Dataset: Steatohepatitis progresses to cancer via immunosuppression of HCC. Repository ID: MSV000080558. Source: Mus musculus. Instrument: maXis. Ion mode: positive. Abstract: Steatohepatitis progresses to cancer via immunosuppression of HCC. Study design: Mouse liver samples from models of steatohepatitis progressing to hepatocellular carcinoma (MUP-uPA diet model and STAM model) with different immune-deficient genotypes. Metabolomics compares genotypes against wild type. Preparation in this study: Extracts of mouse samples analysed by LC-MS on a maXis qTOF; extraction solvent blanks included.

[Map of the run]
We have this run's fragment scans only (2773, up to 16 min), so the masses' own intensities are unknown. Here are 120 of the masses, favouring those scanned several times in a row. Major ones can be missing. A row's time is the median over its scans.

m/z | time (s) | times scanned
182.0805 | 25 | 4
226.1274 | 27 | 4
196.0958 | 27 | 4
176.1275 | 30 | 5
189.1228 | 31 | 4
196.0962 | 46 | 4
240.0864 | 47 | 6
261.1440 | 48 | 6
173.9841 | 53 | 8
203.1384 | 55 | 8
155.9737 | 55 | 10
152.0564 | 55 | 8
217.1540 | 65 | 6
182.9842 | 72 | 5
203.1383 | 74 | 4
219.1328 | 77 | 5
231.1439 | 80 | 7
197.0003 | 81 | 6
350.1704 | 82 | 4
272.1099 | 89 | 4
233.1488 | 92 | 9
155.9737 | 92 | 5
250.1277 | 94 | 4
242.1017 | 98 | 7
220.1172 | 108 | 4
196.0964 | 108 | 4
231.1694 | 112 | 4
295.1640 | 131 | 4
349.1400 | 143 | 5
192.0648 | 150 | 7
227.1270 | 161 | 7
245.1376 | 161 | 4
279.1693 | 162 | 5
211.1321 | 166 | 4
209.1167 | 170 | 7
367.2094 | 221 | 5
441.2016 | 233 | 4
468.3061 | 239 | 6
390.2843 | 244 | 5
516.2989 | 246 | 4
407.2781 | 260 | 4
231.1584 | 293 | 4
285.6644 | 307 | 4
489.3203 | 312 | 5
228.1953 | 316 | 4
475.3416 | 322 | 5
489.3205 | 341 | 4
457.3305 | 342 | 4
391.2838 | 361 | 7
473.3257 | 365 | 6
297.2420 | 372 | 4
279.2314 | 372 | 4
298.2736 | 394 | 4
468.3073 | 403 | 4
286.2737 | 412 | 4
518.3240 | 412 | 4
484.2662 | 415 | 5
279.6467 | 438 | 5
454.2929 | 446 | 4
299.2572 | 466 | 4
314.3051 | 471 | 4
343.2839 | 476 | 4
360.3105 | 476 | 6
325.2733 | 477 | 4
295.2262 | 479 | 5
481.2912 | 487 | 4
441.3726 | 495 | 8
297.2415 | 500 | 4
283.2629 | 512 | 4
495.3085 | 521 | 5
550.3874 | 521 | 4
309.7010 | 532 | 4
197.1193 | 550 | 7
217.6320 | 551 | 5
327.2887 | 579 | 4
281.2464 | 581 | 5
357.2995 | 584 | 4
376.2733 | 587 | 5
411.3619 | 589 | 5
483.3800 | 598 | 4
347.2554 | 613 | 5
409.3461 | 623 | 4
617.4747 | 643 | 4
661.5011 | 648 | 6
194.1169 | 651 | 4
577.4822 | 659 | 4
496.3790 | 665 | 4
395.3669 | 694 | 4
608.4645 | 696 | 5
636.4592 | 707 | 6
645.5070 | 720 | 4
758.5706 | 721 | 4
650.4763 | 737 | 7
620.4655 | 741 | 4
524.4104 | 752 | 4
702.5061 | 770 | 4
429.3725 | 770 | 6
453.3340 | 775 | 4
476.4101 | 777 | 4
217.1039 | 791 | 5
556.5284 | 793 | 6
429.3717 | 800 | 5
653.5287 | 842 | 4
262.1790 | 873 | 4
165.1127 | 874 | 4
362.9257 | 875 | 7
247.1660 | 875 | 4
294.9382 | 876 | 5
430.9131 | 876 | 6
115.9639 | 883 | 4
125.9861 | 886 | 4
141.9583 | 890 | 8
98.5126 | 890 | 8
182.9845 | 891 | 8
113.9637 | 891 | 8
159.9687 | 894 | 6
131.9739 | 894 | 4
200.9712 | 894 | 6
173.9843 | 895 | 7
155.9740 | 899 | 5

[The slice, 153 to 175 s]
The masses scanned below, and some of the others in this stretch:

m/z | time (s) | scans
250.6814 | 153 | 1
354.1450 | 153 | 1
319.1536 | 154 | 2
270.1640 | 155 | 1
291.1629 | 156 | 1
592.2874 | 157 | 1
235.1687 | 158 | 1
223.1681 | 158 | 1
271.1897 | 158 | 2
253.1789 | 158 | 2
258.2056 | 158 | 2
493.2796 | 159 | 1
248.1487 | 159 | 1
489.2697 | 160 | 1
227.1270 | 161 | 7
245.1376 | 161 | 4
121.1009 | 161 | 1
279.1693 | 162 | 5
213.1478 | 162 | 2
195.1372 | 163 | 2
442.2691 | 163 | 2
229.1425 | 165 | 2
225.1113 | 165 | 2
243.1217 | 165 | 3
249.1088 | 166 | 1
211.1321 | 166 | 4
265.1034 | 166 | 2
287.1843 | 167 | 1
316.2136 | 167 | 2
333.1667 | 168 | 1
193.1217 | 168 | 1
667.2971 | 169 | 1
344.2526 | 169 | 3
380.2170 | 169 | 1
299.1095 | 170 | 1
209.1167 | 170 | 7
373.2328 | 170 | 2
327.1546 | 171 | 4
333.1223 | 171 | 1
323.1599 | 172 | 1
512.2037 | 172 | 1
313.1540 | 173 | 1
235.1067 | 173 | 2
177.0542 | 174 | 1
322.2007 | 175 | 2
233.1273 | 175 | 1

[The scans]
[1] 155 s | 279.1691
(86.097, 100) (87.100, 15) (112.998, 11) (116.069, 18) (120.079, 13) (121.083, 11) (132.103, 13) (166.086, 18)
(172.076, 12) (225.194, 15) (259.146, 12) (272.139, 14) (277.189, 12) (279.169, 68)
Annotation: C15H23N2O3+; most likely C15H22N2O3 as [M+H]+. No structure assigned. (p = 0.83). Likely class: Carboxylic acids and derivatives.
Assigned peaks:
86.097 C5H12N+ (loss of C10H11NO3)
112.998 C3HN2O3+ (loss of C12H22)
132.103 C6H14NO2+ (loss of C9H9NO)
166.086 C9H12NO2+ (loss of C6H11NO)
279.169 C15H23N2O3+ precursor

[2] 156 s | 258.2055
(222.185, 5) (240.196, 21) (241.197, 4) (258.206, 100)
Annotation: C14H28NO3+; most likely C14H27NO3 as [M+H]+. No structure assigned. (p = 0.94).
Ranked candidates for C14H27NO3 [M+H]+:
CC1NC(CCCCCCCC(=O)O)CCC1O, p=0.21
not listed, p=0.79
Assigned peaks:
222.185 C14H24NO+ (loss of 2 H2O)
240.196 C14H26NO2+ (loss of H2O)
258.206 C14H28NO3+ precursor

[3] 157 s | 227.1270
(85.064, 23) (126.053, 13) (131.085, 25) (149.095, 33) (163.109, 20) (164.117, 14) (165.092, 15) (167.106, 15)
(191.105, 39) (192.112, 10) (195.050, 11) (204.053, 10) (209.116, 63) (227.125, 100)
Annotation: Neutral losses: H2O to 209.116, 2 H2O to 191.105, C2H4O2 to 167.106. Formula: undetermined. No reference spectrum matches.

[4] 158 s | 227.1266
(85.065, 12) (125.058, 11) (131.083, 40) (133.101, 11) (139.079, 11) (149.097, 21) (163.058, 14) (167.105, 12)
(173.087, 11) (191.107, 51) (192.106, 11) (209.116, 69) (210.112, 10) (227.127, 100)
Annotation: Best ion formula, uncertain: C12H19O4+.

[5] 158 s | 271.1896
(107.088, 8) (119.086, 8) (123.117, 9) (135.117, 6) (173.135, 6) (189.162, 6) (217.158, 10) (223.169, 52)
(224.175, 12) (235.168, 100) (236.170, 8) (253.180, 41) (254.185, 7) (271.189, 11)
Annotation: C15H27O4+; most likely C15H26O4 as [M+H]+. No structure assigned. (p = 0.80).
Assigned peaks:
119.086 C9H11+
123.117 C9H15+ (loss of C6H12O4)
135.117 C10H15+ (loss of C5H12O4)
189.162 C14H21+
217.158 C15H21O+ (loss of 3 H2O)
223.169 C14H23O2+ (loss of CH4O2)
235.168 C15H23O2+ (loss of 2 H2O)
253.180 C15H25O3+ (loss of H2O)
271.189 C15H27O4+ precursor

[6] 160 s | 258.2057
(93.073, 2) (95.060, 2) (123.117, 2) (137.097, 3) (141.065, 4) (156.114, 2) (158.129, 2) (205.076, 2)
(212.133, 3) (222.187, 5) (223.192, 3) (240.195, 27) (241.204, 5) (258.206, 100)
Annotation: C14H28NO3+; most likely C14H27NO3 as [M+H]+. No structure assigned. (p = 0.84).
Assigned peaks:
123.117 C9H15+ (loss of C5H13NO3)
240.195 C14H26NO2+ (loss of H2O)
258.206 C14H28NO3+ precursor

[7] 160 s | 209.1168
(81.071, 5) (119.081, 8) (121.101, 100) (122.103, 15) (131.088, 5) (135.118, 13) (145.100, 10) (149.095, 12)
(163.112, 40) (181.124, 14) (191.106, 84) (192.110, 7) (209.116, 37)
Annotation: Composition C12H17O3+; not identified further. This scan alone may not settle the call. (p = 0.98).
Assigned peaks:
121.101 C9H13+ (loss of C3H4O3)
149.095 C10H13O+ (loss of C2H4O2)
163.112 C11H15O+ (loss of CH2O2)
191.106 C12H15O2+ (loss of H2O)
209.116 C12H17O3+ precursor

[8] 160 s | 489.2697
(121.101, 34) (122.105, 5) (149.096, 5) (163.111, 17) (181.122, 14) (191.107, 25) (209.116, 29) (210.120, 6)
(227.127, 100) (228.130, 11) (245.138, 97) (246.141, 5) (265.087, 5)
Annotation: Composition C24H41O10+; not identified further. (p = 1.00).
Assigned peaks:
121.101 C9H13+
149.096 C10H13O+
163.111 C11H15O+
181.122 C11H17O2+
191.107 C12H15O2+
209.116 C12H17O3+
227.127 C12H19O4+
245.138 C12H21O5+
265.087 C17H13O3+

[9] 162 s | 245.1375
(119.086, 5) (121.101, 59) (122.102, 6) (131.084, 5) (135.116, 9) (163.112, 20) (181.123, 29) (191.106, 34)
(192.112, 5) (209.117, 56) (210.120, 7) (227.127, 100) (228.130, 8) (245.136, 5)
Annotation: Composition C12H21O5+; not identified further. (p = 1.00).
Assigned peaks:
119.086 C9H11+
121.101 C9H13+ (loss of C3H8O5)
131.084 C10H11+
135.116 C10H15+ (loss of C2H6O5)
163.112 C11H15O+
181.123 C11H17O2+ (loss of CH2O2 + H2O)
191.106 C12H15O2+ (loss of 3 H2O)
209.117 C12H17O3+ (loss of 2 H2O)
227.127 C12H19O4+ (loss of H2O)
245.136 C12H21O5+ precursor

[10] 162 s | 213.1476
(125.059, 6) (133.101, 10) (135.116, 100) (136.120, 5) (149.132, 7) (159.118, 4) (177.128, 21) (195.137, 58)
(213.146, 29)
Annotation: C12H21O3+; most likely C12H20O3 as [M+H]+. No structure assigned. (p = 0.94).
Ranked candidates for C12H20O3 [M+H]+:
cucurbic acid, CCC=CCC1C(O)CCC1CC(=O)O, p=0.49
CCC=CCC1CCC(O)C1CC(=O)O, p=0.04
CCCCCC12OC(=O)CC1CCC2O, p=0.03
not listed, p=0.44
Assigned peaks:
125.059 C7H9O2+ (loss of C5H12O)
133.101 C10H13+
135.116 C10H15+ (loss of C2H6O3)
149.132 C11H17+ (loss of CH2O2 + H2O)
177.128 C12H17O+ (loss of 2 H2O)
195.137 C12H19O2+ (loss of H2O)
213.146 C12H21O3+ precursor

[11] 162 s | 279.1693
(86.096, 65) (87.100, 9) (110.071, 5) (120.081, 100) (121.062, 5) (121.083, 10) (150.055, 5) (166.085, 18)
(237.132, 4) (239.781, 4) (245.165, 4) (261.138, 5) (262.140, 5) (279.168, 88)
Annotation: [M+H]+ of C15H22N2O3; a weak lead is H-Leu-Phe-OH, CC(C)CC(N)C(=O)NC(Cc1ccccc1)C(=O)O or something close to it. (p = 0.64). Likely class: Carboxylic acids and derivatives. This scan alone may not settle the call.
Ranked candidates for C15H22N2O3 [M+H]+:
H-Leu-Phe-OH, CC(C)CC(N)C(=O)NC(Cc1ccccc1)C(=O)O, p=0.31
H-Ile-Phe, CCC(C)C(N)C(=O)NC(Cc1ccccc1)C(=O)O, p=0.07
not listed, p=0.62
Assigned peaks:
86.096 C5H12N+ (loss of C10H11NO3)
120.081 C8H10N+ (loss of C7H13NO3)
150.055 C8H8NO2+ (loss of C7H15NO)
166.085 C9H12NO2+ (loss of C6H11NO)
279.168 C15H23N2O3+ precursor

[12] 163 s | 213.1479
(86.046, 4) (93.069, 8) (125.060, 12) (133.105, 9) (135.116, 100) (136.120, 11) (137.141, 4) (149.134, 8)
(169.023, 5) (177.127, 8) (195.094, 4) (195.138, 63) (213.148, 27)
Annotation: C12H21O3+; most likely C12H20O3 as [M+H]+. No structure assigned. This scan alone may not settle the call. (p = 0.92).
Ranked candidates for C12H20O3 [M+H]+:
cucurbic acid, CCC=CCC1C(O)CCC1CC(=O)O, p=0.24
not listed, p=0.76
Assigned peaks:
93.069 C7H9+ (loss of C5H12O3)
125.060 C7H9O2+ (loss of C5H12O)
135.116 C10H15+ (loss of C2H6O3)
177.127 C12H17O+ (loss of 2 H2O)
195.138 C12H19O2+ (loss of H2O)
213.148 C12H21O3+ precursor

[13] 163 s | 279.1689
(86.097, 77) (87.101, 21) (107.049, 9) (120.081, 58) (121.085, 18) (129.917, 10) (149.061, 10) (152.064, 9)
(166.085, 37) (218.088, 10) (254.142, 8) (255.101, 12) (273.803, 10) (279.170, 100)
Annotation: C15H23N2O3+; most likely C15H22N2O3 as [M+H]+. No structure assigned. (p = 0.93). Likely class: Carboxylic acids and derivatives.
Ranked candidates for C15H22N2O3 [M+H]+:
H-Leu-Phe-OH, CC(C)CC(N)C(=O)NC(Cc1ccccc1)C(=O)O, p=0.15
H-Ile-Phe, CCC(C)C(N)C(=O)NC(Cc1ccccc1)C(=O)O, p=0.12
not listed, p=0.73
Assigned peaks:
86.097 C5H12N+ (loss of C10H11NO3)
107.049 C7H7O+ (loss of C8H16N2O2)
120.081 C8H10N+ (loss of C7H13NO3)
166.085 C9H12NO2+ (loss of C6H11NO)
279.170 C15H23N2O3+ precursor

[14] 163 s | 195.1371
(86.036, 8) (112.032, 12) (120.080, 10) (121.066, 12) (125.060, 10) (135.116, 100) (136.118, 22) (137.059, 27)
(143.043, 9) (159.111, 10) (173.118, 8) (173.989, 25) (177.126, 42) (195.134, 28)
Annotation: Elutes with scan 10, and together they fit one molecule, C12H20O3, as [M+H]+ there and [M+H-H2O]+ here. From this scan alone: Neutral losses: H2O to 177.126, C2H4O2 to 135.116. Ranked ion formulas (unconfirmed): C12H19O2+ 0.89. Under C12H19O2+: fragment formulas: 177.126 C12H17O+, 137.059 C8H9O2+, 135.116 C10H15+, 125.060 C7H9O2+. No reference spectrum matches.

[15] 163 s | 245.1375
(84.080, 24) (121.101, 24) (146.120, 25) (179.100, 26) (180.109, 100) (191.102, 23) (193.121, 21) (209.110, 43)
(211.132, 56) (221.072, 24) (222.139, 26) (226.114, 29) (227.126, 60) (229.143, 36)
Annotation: Neutral losses: H2O to 227.126. Low-mass fragments fit 121.101 C9H13+, 84.080 C5H10N+. Often a marker: 84.080 (lysine or pipecolate immonium); isomers are possible. Formula: undetermined. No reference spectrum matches.

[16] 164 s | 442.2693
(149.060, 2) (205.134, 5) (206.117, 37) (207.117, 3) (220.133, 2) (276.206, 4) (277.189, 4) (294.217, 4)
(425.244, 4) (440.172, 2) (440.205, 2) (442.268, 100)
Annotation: C25H36N3O4+; most likely C25H35N3O4 as [M+H]+. No structure assigned. (p = 0.84). Likely class: Phenols.
Ranked candidates for C25H35N3O4 [M+H]+:
NCCCCN(CCCNC(=O)CCc1ccc(O)cc1)C(=O)CCc1ccc(O)cc1 (in silico), p=0.11
O=C(CCc1ccc(O)cc1)NCCCCNCCCNC(=O)CCc1ccc(O)cc1 (in silico), p=0.05
not listed, p=0.84
Assigned peaks:
149.060 C9H9O2+
205.134 C12H17N2O+
206.117 C12H16NO2+
220.133 C13H18NO2+
276.206 C16H26N3O+ (loss of C9H10O3)
277.189 C16H25N2O2+ (loss of C9H11NO2)
294.217 C16H28N3O2+ (loss of C9H8O2)
425.244 C25H33N2O4+ (loss of NH3)
442.268 C25H36N3O4+ precursor

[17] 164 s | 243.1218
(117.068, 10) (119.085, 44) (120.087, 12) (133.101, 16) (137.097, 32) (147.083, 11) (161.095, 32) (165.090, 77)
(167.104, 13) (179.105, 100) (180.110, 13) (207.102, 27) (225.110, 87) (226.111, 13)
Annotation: Composition C12H19O5+; not identified further. This scan alone may not settle the call.

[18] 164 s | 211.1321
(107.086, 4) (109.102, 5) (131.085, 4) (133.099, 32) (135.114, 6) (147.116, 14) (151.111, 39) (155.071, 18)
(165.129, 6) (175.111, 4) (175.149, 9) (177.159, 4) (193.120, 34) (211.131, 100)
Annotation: Composition C12H19O3+; not identified further. This scan alone may not settle the call.

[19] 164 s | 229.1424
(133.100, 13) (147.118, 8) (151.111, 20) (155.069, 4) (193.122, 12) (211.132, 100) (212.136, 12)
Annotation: C12H21O4+; most likely C12H20O4 as [M+H]+. No structure assigned. (p = 0.96).
Assigned peaks:
133.100 C10H13+
151.111 C10H15O+ (loss of C2H6O3)
155.069 C8H11O3+ (loss of C4H10O)
193.122 C12H17O2+ (loss of 2 H2O)
211.132 C12H19O3+ (loss of H2O)

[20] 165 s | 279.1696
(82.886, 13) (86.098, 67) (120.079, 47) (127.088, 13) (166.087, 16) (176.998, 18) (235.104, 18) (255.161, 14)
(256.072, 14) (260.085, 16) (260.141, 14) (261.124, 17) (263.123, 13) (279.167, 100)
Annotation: Formula: undetermined. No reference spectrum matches.

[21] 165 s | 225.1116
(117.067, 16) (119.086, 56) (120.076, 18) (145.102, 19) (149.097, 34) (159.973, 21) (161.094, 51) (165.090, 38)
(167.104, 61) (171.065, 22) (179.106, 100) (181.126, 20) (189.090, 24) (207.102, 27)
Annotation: Composition C12H17O4+; not identified further.

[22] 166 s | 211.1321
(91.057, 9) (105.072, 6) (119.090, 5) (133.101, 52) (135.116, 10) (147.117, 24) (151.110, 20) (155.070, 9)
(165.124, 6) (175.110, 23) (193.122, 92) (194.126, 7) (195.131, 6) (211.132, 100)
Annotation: Composition C12H19O3+; not identified further. (p = 1.00).
Ranked candidates for C12H18O3 [M+H]+:
Jasmonic acid, CCC=CCC1C(=O)CCC1CC(=O)O, p=0.10
not listed, p=0.90
Assigned peaks:
133.101 C10H13+ (loss of C2H6O3)
135.116 C10H15+ (loss of C2H4O3)
147.117 C11H15+ (loss of CH2O2 + H2O)
155.070 C8H11O3+ (loss of C4H8)
175.110 C12H15O+ (loss of 2 H2O)
193.122 C12H17O2+ (loss of H2O)
211.132 C12H19O3+ precursor

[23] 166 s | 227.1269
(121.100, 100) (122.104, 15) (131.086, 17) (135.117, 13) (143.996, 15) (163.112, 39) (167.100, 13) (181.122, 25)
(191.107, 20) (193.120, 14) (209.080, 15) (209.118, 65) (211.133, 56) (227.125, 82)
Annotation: Neutral losses: 2 H2O to 191.107, CH2O2 to 181.122. Low-mass fragments fit 163.112 C11H15O+, 135.117 C10H15+, 121.100 C9H13+. Formula: undetermined. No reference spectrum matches.

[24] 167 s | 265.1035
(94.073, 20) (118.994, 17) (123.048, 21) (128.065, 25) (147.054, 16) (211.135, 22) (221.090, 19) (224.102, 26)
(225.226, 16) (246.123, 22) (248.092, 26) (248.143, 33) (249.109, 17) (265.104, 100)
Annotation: Best ion formula, uncertain: C12H18NaO5+. This ion alone may not settle the call. Much of the strong signal is not assigned to this ion.

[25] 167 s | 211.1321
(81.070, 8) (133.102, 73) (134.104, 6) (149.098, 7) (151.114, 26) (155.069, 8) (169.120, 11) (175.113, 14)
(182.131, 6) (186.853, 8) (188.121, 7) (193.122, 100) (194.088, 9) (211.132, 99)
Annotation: C12H19O3+; most likely C12H18O3 as [M+H]+. No structure assigned. (p = 0.85).
Assigned peaks:
81.070 C6H9+ (loss of C6H10O3)
133.102 C10H13+ (loss of C2H6O3)
175.113 C12H15O+ (loss of 2 H2O)
193.122 C12H17O2+ (loss of H2O)
211.132 C12H19O3+ precursor

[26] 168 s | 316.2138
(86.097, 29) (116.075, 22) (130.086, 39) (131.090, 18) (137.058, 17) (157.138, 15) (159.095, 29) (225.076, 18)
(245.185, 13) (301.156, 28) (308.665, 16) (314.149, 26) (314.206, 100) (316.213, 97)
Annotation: Best ion formula, uncertain: C16H30NO5+. This spectrum alone may not be enough to confirm it. Much of the strong signal is not assigned to this ion.

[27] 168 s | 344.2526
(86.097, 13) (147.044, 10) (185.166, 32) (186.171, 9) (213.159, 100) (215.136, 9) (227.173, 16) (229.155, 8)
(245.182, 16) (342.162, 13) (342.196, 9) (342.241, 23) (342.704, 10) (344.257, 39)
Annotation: C17H34N3O4+; most likely C17H33N3O4 as [M+H]+. No structure assigned. This scan alone may not settle the call. (p = 0.72).
Ranked candidates for C17H33N3O4 [M+H]+:
Val-Ile-Ile, CCC(C)C(NC(=O)C(NC(=O)C(N)C(C)C)C(C)CC)C(=O)O, p=0.25
Val-Ile-Leu, CCC(C)C(NC(=O)C(N)C(C)C)C(=O)NC(CC(C)C)C(=O)O, p=0.05
Ile-Val-Ile, CCC(C)C(N)C(=O)NC(C(=O)NC(C(=O)O)C(C)CC)C(C)C, p=0.03
Ile-Val-Leu, CCC(C)C(N)C(=O)NC(C(=O)NC(CC(C)C)C(=O)O)C(C)C, p=0.03
Leu-Val-Ile, CCC(C)C(NC(=O)C(NC(=O)C(N)CC(C)C)C(C)C)C(=O)O, p=0.03
not listed, p=0.61
Assigned peaks:
86.097 C5H12N+
147.044 C9H7O2+
213.159 C11H21N2O2+ (loss of C6H13NO2)
229.155 C11H21N2O3+ (loss of C6H13NO)
344.257 C17H34N3O4+ precursor

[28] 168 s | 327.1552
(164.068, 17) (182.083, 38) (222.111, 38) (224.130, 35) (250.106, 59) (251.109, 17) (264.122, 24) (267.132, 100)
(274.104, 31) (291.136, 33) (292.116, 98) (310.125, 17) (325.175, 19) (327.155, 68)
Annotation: Best ion formula, uncertain: C15H23N2O6+. (p = 0.52).
Assigned peaks:
182.083 C12H10N2+•
222.111 C12H16NO3+ (loss of C3H7NO3)
250.106 C13H16NO4+ (loss of C2H7NO2)
264.122 C14H18NO4+ (loss of CH5NO2)
267.132 C13H19N2O4+ (loss of C2H4O2)
292.116 C15H18NO5+ (loss of H2O + NH3)
327.155 C15H23N2O6+ precursor

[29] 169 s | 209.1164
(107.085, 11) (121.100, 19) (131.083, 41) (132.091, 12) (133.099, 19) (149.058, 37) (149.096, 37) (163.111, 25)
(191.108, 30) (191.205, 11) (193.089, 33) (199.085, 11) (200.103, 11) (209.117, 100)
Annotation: Composition C12H17O3+; not identified further.

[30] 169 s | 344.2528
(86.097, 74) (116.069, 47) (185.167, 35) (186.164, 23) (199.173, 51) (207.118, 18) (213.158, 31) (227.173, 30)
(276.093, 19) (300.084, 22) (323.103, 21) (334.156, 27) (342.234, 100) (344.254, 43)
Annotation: Composition C17H34N3O4+; not identified further. This scan alone may not settle the call. Much of the strong signal is not assigned to this ion.

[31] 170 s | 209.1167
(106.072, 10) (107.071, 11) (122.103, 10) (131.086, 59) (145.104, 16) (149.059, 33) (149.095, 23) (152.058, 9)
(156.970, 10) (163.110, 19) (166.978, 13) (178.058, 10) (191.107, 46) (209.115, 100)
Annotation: Neutral losses: H2O to 191.107, CH2O2 to 163.110, C2H4O2 to 149.095. Ranked ion formulas (unconfirmed): C12H17O3+ 0.89. Under C12H17O3+: assigned ions: 191.107 C12H15O2+, 149.095 C10H13O+, 149.059 C9H9O2+, 131.086 C10H11+, 107.071 C4H11O3+. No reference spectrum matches.

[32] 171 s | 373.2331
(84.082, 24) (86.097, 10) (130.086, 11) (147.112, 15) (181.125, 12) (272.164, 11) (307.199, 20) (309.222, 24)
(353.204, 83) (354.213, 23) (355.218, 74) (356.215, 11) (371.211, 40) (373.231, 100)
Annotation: Low-mass fragments fit 147.112 C6H15N2O2+, 86.097 C5H12N+, 84.082 C5H10N+. Often a marker: 84.082 (lysine or pipecolate immonium); isomers are possible. Formula: undetermined. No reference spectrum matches.

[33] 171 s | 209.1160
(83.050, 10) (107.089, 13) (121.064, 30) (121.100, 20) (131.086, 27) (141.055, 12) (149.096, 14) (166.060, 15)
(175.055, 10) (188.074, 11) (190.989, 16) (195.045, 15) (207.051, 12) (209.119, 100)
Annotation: Neutral losses: C2H4O2 to 149.096. Low-mass fragments fit 141.055 C7H9O3+, 131.086 C10H11+, 83.050 C5H7O+. Formula: undetermined. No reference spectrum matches.

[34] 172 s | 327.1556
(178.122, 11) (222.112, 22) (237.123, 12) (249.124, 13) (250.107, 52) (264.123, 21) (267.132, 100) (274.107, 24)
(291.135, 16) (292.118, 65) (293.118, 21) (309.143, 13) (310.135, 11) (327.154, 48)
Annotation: Best ion formula, uncertain: C15H23N2O6+. (p = 0.52).
Assigned peaks:
178.122 C11H16NO+ (loss of C4H7NO5)
222.112 C12H16NO3+ (loss of C3H7NO3)
237.123 C12H17N2O3+ (loss of C3H6O3)
249.124 C13H17N2O3+ (loss of C2H6O3)
250.107 C13H16NO4+ (loss of C2H7NO2)
264.123 C14H18NO4+ (loss of CH5NO2)
267.132 C13H19N2O4+ (loss of C2H4O2)
274.107 C15H16NO4+ (loss of 2 H2O + NH3)
291.135 C15H19N2O4+ (loss of 2 H2O)
292.118 C15H18NO5+ (loss of H2O + NH3)
309.143 C15H21N2O5+ (loss of H2O)
327.154 C15H23N2O6+ precursor

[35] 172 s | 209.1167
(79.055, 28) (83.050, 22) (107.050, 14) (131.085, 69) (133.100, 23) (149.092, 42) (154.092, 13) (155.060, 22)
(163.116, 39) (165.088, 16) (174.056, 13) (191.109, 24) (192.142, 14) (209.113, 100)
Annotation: Low-mass fragments fit 131.085 C10H11+, 107.050 C7H7O+, 79.055 C6H7+. Formula: undetermined. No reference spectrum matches.

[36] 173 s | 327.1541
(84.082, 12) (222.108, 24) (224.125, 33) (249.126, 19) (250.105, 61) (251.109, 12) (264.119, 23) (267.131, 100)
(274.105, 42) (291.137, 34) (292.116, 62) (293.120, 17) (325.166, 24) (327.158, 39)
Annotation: Composition C15H23N2O6+; not identified further. This scan alone may not settle the call.

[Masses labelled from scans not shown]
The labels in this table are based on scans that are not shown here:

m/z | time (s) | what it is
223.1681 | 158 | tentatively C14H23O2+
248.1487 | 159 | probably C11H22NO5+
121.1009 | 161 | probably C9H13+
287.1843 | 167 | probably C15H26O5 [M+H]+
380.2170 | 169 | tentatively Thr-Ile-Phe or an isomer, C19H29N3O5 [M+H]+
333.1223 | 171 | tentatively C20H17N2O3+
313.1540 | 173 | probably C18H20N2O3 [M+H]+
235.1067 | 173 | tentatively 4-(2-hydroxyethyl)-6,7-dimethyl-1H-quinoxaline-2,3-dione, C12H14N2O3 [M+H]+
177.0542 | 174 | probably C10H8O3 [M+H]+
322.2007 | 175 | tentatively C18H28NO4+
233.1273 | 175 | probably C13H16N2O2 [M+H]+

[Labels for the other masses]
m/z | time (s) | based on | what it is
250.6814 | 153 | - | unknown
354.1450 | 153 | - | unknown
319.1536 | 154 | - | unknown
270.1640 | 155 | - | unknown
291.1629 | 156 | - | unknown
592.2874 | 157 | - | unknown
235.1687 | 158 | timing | probably [M+H-2H2O]+ of the molecule that gives 271.1897 (C15H26O4)
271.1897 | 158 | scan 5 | probably C15H26O4 [M+H]+
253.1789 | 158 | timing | probably [M+H-H2O]+ of the molecule that gives 271.1897 (C15H26O4)
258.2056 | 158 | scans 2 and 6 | probably C14H27NO3 [M+H]+
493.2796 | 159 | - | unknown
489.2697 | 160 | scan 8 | C24H41O10+
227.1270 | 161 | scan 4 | tentatively C12H19O4+
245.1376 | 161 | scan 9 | C12H21O5+
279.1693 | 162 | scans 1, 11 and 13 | tentatively H-Leu-Phe-OH or an isomer, C15H22N2O3 [M+H]+
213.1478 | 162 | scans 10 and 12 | probably C12H20O3 [M+H]+
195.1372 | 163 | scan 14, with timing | probably [M+H-H2O]+ of the molecule that gives 213.1478 (C12H20O3)
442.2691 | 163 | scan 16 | probably C25H35N3O4 [M+H]+
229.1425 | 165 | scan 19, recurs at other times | probably C12H20O4 [M+H]+ (perhaps background, or a peak's tail)
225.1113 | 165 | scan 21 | probably C12H17O4+
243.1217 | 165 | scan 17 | probably C12H19O5+
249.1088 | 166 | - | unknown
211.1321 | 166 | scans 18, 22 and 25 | probably C12H18O3 [M+H]+
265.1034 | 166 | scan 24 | tentatively C12H18NaO5+ (the spectrum may be mixed)
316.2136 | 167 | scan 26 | tentatively C16H30NO5+ (the spectrum may be mixed)
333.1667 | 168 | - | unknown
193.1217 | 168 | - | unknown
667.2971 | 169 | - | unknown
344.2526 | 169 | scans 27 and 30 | probably C17H33N3O4 [M+H]+
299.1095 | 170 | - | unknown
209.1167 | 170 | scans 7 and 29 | probably C12H17O3+
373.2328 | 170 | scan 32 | unknown
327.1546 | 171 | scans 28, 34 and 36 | tentatively C15H23N2O6+
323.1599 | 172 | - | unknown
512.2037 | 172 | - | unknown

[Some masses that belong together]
- At 158 s, 3 masses probably come from one molecule, C15H26O4: 271.1897 [M+H]+, 253.1789 [M+H-H2O]+ and 235.1687 [M+H-2H2O]+.
- At 162 s, 2 masses probably come from one molecule, C12H20O3: 213.1478 [M+H]+ and 195.1372 [M+H-H2O]+.